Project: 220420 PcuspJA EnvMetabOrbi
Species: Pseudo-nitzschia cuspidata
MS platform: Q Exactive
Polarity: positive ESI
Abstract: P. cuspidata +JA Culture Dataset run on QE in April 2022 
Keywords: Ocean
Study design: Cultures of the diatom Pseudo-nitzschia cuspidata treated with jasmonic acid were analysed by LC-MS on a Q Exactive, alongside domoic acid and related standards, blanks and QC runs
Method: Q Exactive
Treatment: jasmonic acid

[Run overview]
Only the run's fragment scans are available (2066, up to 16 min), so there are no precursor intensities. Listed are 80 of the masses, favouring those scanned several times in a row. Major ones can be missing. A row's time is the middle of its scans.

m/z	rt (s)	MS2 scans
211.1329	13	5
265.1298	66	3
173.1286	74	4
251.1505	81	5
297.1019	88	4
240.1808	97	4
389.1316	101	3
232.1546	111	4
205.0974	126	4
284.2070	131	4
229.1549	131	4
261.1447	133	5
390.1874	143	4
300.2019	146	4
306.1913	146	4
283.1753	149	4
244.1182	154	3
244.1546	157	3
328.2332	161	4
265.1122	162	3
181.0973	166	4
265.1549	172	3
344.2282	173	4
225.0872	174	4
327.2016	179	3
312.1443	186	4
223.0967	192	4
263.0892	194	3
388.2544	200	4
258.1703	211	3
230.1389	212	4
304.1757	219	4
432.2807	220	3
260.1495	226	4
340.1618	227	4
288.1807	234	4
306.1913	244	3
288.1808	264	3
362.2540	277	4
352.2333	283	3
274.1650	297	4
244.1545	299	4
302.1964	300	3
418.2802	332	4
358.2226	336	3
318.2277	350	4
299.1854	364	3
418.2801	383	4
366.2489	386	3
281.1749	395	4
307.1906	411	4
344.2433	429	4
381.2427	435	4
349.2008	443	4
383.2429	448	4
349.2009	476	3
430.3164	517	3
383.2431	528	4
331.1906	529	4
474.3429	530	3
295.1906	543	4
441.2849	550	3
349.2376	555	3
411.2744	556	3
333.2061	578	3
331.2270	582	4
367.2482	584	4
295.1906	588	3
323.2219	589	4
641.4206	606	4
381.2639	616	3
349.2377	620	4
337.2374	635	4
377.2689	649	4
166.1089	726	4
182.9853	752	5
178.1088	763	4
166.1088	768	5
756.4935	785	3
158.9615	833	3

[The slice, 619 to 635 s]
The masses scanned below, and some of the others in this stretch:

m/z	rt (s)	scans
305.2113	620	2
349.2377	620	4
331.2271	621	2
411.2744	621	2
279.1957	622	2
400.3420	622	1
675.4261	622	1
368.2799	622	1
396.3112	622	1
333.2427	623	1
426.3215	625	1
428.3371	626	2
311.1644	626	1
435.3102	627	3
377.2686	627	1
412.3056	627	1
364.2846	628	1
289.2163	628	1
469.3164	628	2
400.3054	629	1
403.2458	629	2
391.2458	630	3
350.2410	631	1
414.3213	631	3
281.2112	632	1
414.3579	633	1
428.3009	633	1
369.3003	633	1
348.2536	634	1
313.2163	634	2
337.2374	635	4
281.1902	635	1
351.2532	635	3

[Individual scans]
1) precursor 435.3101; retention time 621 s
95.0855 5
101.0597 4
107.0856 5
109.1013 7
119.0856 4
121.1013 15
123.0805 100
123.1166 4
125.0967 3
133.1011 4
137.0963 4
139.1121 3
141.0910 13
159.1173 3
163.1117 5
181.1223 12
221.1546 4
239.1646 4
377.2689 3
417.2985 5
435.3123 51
Ion formula probably C26H43O5+. (p = 0.65).
Fragment ions: 95.0855 C7H11+; 107.0856 C8H11+; 109.1013 C8H13+; 119.0856 C9H11+; 123.1166 C9H15+; 141.0910 C8H13O2+; 163.1117 C11H15O+; 181.1223 C11H17O2+; 221.1546 C14H21O2+; 239.1646 C14H23O3+ loss of C12H20O2; 435.3123 C26H43O5+ precursor

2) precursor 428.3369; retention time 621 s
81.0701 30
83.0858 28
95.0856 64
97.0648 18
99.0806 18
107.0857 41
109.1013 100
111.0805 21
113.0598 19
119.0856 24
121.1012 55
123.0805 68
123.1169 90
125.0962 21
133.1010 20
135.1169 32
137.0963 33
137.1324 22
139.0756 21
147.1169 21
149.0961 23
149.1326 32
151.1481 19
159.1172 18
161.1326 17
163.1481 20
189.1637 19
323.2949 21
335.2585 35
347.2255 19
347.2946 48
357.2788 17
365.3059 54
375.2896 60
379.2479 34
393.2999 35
Likely formula C24H42O5 ([M+NH4]+, ion C24H46NO5+). (p = 0.95).
Fragment ions: 81.0701 C6H9+; 83.0858 C6H11+; 95.0856 C7H11+; 97.0648 C6H9O+; 99.0806 C6H11O+; 107.0857 C8H11+; 109.1013 C8H13+; 111.0805 C7H11O+; 113.0598 C6H9O2+; 119.0856 C9H11+; 123.1169 C9H15+; 125.0962 C8H13O+; 135.1169 C10H15+; 137.1324 C10H17+; 139.0756 C8H11O2+; 147.1169 C11H15+; 149.0961 C10H13O+; 149.1326 C11H17+; 151.1481 C11H19+; 161.1326 C12H17+; 163.1481 C12H19+; 189.1637 C14H21+; 323.2949 C21H39O2+ loss of C3H7NO3; 335.2585 C21H35O3+; 347.2946 C23H39O2+; 357.2788 C24H37O2+; 365.3059 C23H41O3+ loss of CH5NO2; 375.2896 C24H39O3+ loss of 2 H2O + NH3; 393.2999 C24H41O4+ loss of H2O + NH3

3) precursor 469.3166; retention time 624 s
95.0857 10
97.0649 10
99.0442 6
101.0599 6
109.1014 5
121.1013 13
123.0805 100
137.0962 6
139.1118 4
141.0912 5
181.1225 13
Ion formula probably C26H45O7+. (p = 0.65).
Fragment ions: 95.0857 C7H11+; 97.0649 C6H9O+; 99.0442 C5H7O2+; 101.0599 C5H9O2+; 109.1014 C8H13+; 141.0912 C8H13O2+; 181.1225 C11H17O2+

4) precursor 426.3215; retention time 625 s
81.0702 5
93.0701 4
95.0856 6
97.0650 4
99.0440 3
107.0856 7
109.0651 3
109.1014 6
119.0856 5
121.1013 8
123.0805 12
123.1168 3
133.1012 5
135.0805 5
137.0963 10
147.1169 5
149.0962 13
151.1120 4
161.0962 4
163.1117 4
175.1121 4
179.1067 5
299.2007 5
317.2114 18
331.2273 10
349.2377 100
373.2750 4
Tentative formulas, best first: C24H44NO5+ 0.85. The first would be C24H40O5 as [M+NH4]+. If C24H44NO5+: assigned ions: 349.2377 C21H33O4+, 331.2273 C21H31O3+, 179.1067 C11H15O2+, 175.1121 C12H15O+, 149.0962 C10H13O+, 147.1169 C11H15+, 135.0805 C9H11O+, 119.0856 C9H11+, 109.1014 C8H13+, 107.0856 C8H11+, 95.0856 C7H11+, 81.0702 C6H9+.

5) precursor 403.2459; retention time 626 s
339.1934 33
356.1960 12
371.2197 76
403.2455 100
Likely formula C22H36O5 ([M+Na]+, ion C22H36NaO5+). (p = 0.93).
Fragment ions: 371.2197 C21H32NaO4+ loss of CH4O; 403.2455 C22H36NaO5+ precursor
Ranked candidates for C22H36O5 [M+Na]+: COC1OC2(OC)CC(O)C(C)C2C2C(C(C)=CCC=C(C)C)CC(O)C12, p=0.08; CCCCCC(C=CC1C(OC)CC(=O)C1CC=CCCCC(=O)O)OC, p=0.05; not listed, p=0.87

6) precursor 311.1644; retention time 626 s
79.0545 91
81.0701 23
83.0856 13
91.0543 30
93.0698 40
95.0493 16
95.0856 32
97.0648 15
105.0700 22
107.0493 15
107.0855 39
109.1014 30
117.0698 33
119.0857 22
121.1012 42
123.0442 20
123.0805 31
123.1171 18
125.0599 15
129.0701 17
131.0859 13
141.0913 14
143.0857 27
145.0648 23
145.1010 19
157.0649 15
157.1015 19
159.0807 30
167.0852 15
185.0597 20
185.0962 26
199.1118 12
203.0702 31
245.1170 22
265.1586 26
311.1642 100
The ion is C20H23O3+. (p = 1.00).
Fragment ions: 79.0545 C6H7+; 81.0701 C6H9+; 83.0856 C6H11+; 91.0543 C7H7+; 93.0698 C7H9+; 95.0493 C6H7O+; 95.0856 C7H11+; 97.0648 C6H9O+; 105.0700 C8H9+; 107.0493 C7H7O+; 107.0855 C8H11+; 109.1014 C8H13+; 117.0698 C9H9+ loss of C11H14O3; 119.0857 C9H11+ loss of C11H12O3; 123.0442 C7H7O2+ loss of C13H16O; 123.1171 C9H15+ loss of C11H8O3; 125.0599 C7H9O2+ loss of C13H14O; 129.0701 C10H9+ loss of C10H14O3; 131.0859 C10H11+ loss of C10H12O3; 141.0913 C8H13O2+ loss of C12H10O; 143.0857 C11H11+ loss of C9H12O3; 145.0648 C10H9O+ loss of C10H14O2; 145.1010 C11H13+ loss of C9H10O3; 157.0649 C11H9O+ loss of C9H14O2; 157.1015 C12H13+ loss of C8H10O3; 159.0807 C11H11O+ loss of C9H12O2; 167.0852 C13H11+ loss of C7H12O3; 185.0597 C12H9O2+ loss of C8H14O; 185.0962 C13H13O+ loss of C7H10O2; 199.1118 C14H15O+ loss of C6H8O2; 203.0702 C12H11O3+ loss of C8H12; 245.1170 C15H17O3+ loss of C5H6; 265.1586 C19H21O+ loss of CH2O2; 311.1642 C20H23O3+ precursor

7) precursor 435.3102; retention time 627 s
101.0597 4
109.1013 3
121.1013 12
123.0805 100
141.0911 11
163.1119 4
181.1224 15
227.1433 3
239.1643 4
Ion formula probably C26H43O5+. (p = 0.65).
Fragment ions: 141.0911 C8H13O2+; 181.1224 C11H17O2+

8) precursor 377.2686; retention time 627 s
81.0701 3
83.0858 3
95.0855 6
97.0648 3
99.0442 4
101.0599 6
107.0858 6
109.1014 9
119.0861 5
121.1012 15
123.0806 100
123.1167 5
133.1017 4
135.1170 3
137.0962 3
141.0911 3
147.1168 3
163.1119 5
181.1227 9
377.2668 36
Ion formula probably C23H37O4+. (p = 0.76).
Fragment ions: 95.0855 C7H11+; 99.0442 C5H7O2+; 101.0599 C5H9O2+; 107.0858 C8H11+; 109.1014 C8H13+; 119.0861 C9H11+; 123.1167 C9H15+; 163.1119 C11H15O+; 181.1227 C11H17O2+ loss of C12H20O2; 377.2668 C23H37O4+ precursor

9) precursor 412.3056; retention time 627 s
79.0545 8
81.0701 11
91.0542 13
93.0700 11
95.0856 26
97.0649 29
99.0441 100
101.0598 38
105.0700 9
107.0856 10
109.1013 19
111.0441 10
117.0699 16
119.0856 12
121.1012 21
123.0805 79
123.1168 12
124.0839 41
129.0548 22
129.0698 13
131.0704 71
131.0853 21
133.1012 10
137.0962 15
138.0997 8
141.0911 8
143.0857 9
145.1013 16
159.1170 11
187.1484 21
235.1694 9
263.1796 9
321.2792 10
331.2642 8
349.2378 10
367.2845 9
Likely formula C23H38O5 ([M+NH4]+, ion C23H42NO5+). (p = 0.84).
Fragment ions: 79.0545 C6H7+; 81.0701 C6H9+; 91.0542 C7H7+; 93.0700 C7H9+; 95.0856 C7H11+; 97.0649 C6H9O+; 99.0441 C5H7O2+; 101.0598 C5H9O2+; 105.0700 C8H9+; 107.0856 C8H11+; 109.1013 C8H13+; 111.0441 C6H7O2+; 117.0699 C9H9+; 119.0856 C9H11+; 123.1168 C9H15+; 129.0548 C6H9O3+; 129.0698 C10H9+; 131.0704 C6H11O3+; 131.0853 C10H11+; 141.0911 C8H13O2+; 143.0857 C11H11+; 145.1013 C11H13+; 187.1484 C14H19+; 235.1694 C15H23O2+ loss of C8H19NO3; 321.2792 C21H37O2+ loss of C2H5NO3; 331.2642 C22H35O2+; 349.2378 C21H33O4+; 367.2845 C22H39O4+ loss of CH3NO

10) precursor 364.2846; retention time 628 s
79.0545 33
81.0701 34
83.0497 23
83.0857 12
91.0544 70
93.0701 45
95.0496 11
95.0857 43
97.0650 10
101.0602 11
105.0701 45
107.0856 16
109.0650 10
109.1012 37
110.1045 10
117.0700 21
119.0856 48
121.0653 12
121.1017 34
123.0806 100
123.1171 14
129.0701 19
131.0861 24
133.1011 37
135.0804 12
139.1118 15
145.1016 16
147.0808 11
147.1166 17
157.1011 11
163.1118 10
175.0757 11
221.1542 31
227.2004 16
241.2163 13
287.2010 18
The ion is C22H38NO3+. (p = 0.99).
Fragment ions: 79.0545 C6H7+; 81.0701 C6H9+; 83.0497 C5H7O+; 83.0857 C6H11+; 91.0544 C7H7+; 93.0701 C7H9+; 95.0496 C6H7O+; 95.0857 C7H11+; 97.0650 C6H9O+; 101.0602 C5H9O2+; 105.0701 C8H9+; 107.0856 C8H11+; 109.0650 C7H9O+; 109.1012 C8H13+; 117.0700 C9H9+; 119.0856 C9H11+; 121.0653 C8H9O+; 123.1171 C9H15+; 129.0701 C10H9+; 131.0861 C10H11+; 135.0804 C9H11O+; 139.1118 C9H15O+; 145.1016 C11H13+; 147.0808 C10H11O+; 147.1166 C11H15+; 157.1011 C12H13+; 163.1118 C11H15O+; 175.0757 C11H11O2+; 221.1542 C14H21O2+ loss of C8H17NO; 227.2004 C14H27O2+ loss of C8H11NO; 241.2163 C15H29O2+ loss of C7H9NO; 287.2010 C19H27O2+

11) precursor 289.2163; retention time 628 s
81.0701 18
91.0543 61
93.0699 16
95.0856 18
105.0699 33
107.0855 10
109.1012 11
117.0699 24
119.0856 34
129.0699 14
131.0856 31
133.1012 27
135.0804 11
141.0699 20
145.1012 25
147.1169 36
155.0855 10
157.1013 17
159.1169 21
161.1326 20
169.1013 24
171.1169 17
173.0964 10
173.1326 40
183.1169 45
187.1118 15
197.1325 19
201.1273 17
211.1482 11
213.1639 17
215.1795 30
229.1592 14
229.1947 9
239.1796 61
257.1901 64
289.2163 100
The ion is C19H29O2+. (p = 1.00).
Fragment ions: 81.0701 C6H9+; 91.0543 C7H7+ loss of C12H22O2; 93.0699 C7H9+ loss of C12H20O2; 95.0856 C7H11+ loss of C12H18O2; 105.0699 C8H9+ loss of C11H20O2; 107.0855 C8H11+ loss of C11H18O2; 109.1012 C8H13+ loss of C11H16O2; 117.0699 C9H9+ loss of C10H20O2; 119.0856 C9H11+ loss of C10H18O2; 129.0699 C10H9+ loss of C9H20O2; 131.0856 C10H11+ loss of C9H18O2; 135.0804 C9H11O+ loss of C10H18O; 141.0699 C11H9+; 145.1012 C11H13+ loss of C8H16O2; 147.1169 C11H15+ loss of C8H14O2; 155.0855 C12H11+; 157.1013 C12H13+ loss of C7H16O2; 161.1326 C12H17+ loss of C7H12O2; 171.1169 C13H15+ loss of C6H14O2; 173.0964 C12H13O+ loss of C7H16O; 173.1326 C13H17+ loss of C6H12O2; 187.1118 C13H15O+ loss of C6H14O; 201.1273 C14H17O+ loss of C5H12O; 211.1482 C16H19+; 213.1639 C16H21+ loss of C3H8O2; 215.1795 C16H23+ loss of C3H6O2; 229.1592 C16H21O+ loss of C3H8O; 229.1947 C17H25+ loss of C2H4O2; 239.1796 C18H23+; 257.1901 C18H25O+ loss of CH4O; 289.2163 C19H29O2+ precursor

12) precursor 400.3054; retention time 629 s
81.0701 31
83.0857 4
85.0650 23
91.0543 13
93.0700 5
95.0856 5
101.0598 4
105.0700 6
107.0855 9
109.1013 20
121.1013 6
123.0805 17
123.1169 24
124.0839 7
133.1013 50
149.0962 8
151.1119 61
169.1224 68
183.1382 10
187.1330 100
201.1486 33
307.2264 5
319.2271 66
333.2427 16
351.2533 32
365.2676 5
Likely formula C22H38O5 ([M+NH4]+, ion C22H42NO5+). This ion alone may not settle the call. (p = 0.73).
Fragment ions: 81.0701 C6H9+; 85.0650 C5H9O+; 91.0543 C7H7+; 93.0700 C7H9+; 95.0856 C7H11+; 105.0700 C8H9+; 107.0855 C8H11+; 109.1013 C8H13+; 123.1169 C9H15+; 149.0962 C10H13O+; 151.1119 C10H15O+; 169.1224 C10H17O2+; 183.1382 C11H19O2+; 187.1330 C10H19O3+; 201.1486 C11H21O3+ loss of C11H21NO2; 307.2264 C19H31O3+; 319.2271 C20H31O3+; 333.2427 C21H33O3+; 351.2533 C21H35O4+

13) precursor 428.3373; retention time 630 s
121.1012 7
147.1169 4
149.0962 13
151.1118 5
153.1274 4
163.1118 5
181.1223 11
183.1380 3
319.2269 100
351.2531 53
The ion is C24H46NO5+. A better scan would help confirm this. Some main peaks are unassigned, so the spectrum may be mixed.

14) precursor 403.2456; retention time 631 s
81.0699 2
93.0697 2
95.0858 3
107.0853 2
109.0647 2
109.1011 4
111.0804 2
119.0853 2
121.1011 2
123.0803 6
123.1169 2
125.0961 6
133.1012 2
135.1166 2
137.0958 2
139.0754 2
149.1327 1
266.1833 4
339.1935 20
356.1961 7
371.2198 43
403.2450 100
Likely formula C22H36O5 ([M+Na]+, ion C22H36NaO5+). (p = 0.92).
Fragment ions: 81.0699 C6H9+; 95.0858 C7H11+; 107.0853 C8H11+; 109.0647 C7H9O+; 109.1011 C8H13+; 119.0853 C9H11+; 123.1169 C9H15+; 125.0961 C8H13O+; 371.2198 C21H32NaO4+ loss of CH4O; 403.2450 C22H36NaO5+ precursor
Ranked candidates for C22H36O5 [M+Na]+: COC1OC2(OC)CC(O)C(C)C2C2C(C(C)=CCC=C(C)C)CC(O)C12, p=0.08; CCCCCC(C=CC1C(OC)CC(=O)C1CC=CCCCC(=O)O)OC, p=0.05; not listed, p=0.87

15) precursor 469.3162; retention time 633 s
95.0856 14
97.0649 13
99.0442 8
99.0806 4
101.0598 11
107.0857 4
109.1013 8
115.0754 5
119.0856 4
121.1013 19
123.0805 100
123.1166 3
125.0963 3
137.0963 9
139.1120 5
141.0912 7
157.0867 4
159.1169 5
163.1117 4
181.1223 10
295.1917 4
Ion formula probably C26H45O7+. (p = 0.65).
Fragment ions: 95.0856 C7H11+; 97.0649 C6H9O+; 99.0442 C5H7O2+; 99.0806 C6H11O+; 101.0598 C5H9O2+; 107.0857 C8H11+; 109.1013 C8H13+; 115.0754 C6H11O2+; 119.0856 C9H11+; 139.1120 C9H15O+; 141.0912 C8H13O2+; 181.1223 C11H17O2+

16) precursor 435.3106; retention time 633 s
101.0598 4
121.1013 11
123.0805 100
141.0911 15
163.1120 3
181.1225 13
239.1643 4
Ion formula probably C26H43O5+. (p = 0.65).
Fragment ions: 101.0598 C5H9O2+; 141.0911 C8H13O2+; 181.1225 C11H17O2+

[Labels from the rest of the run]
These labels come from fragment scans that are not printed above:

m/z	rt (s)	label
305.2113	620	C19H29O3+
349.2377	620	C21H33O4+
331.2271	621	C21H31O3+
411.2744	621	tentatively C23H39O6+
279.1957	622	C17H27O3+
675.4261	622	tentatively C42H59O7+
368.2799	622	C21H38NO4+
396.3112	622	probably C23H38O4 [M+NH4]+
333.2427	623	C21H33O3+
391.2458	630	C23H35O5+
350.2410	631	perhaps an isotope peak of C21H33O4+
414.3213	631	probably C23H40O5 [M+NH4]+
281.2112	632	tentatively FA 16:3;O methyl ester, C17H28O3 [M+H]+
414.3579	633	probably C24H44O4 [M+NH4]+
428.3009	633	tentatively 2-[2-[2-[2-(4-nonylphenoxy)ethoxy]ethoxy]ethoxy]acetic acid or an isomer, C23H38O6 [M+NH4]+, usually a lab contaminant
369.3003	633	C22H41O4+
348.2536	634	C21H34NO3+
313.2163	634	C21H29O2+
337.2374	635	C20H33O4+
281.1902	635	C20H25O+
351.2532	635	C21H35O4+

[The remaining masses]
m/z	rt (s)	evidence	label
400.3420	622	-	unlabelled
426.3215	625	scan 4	unlabelled
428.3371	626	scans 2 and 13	probably C24H42O5 [M+NH4]+
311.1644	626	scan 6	C20H23O3+
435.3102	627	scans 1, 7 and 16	tentatively C26H43O5+
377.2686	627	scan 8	tentatively C23H37O4+
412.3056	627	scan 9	probably C23H38O5 [M+NH4]+
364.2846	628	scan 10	C22H38NO3+
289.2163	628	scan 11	C19H29O2+
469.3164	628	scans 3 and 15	tentatively C26H45O7+
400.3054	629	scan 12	probably C22H38O5 [M+NH4]+
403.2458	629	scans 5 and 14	probably C22H36O5 [M+Na]+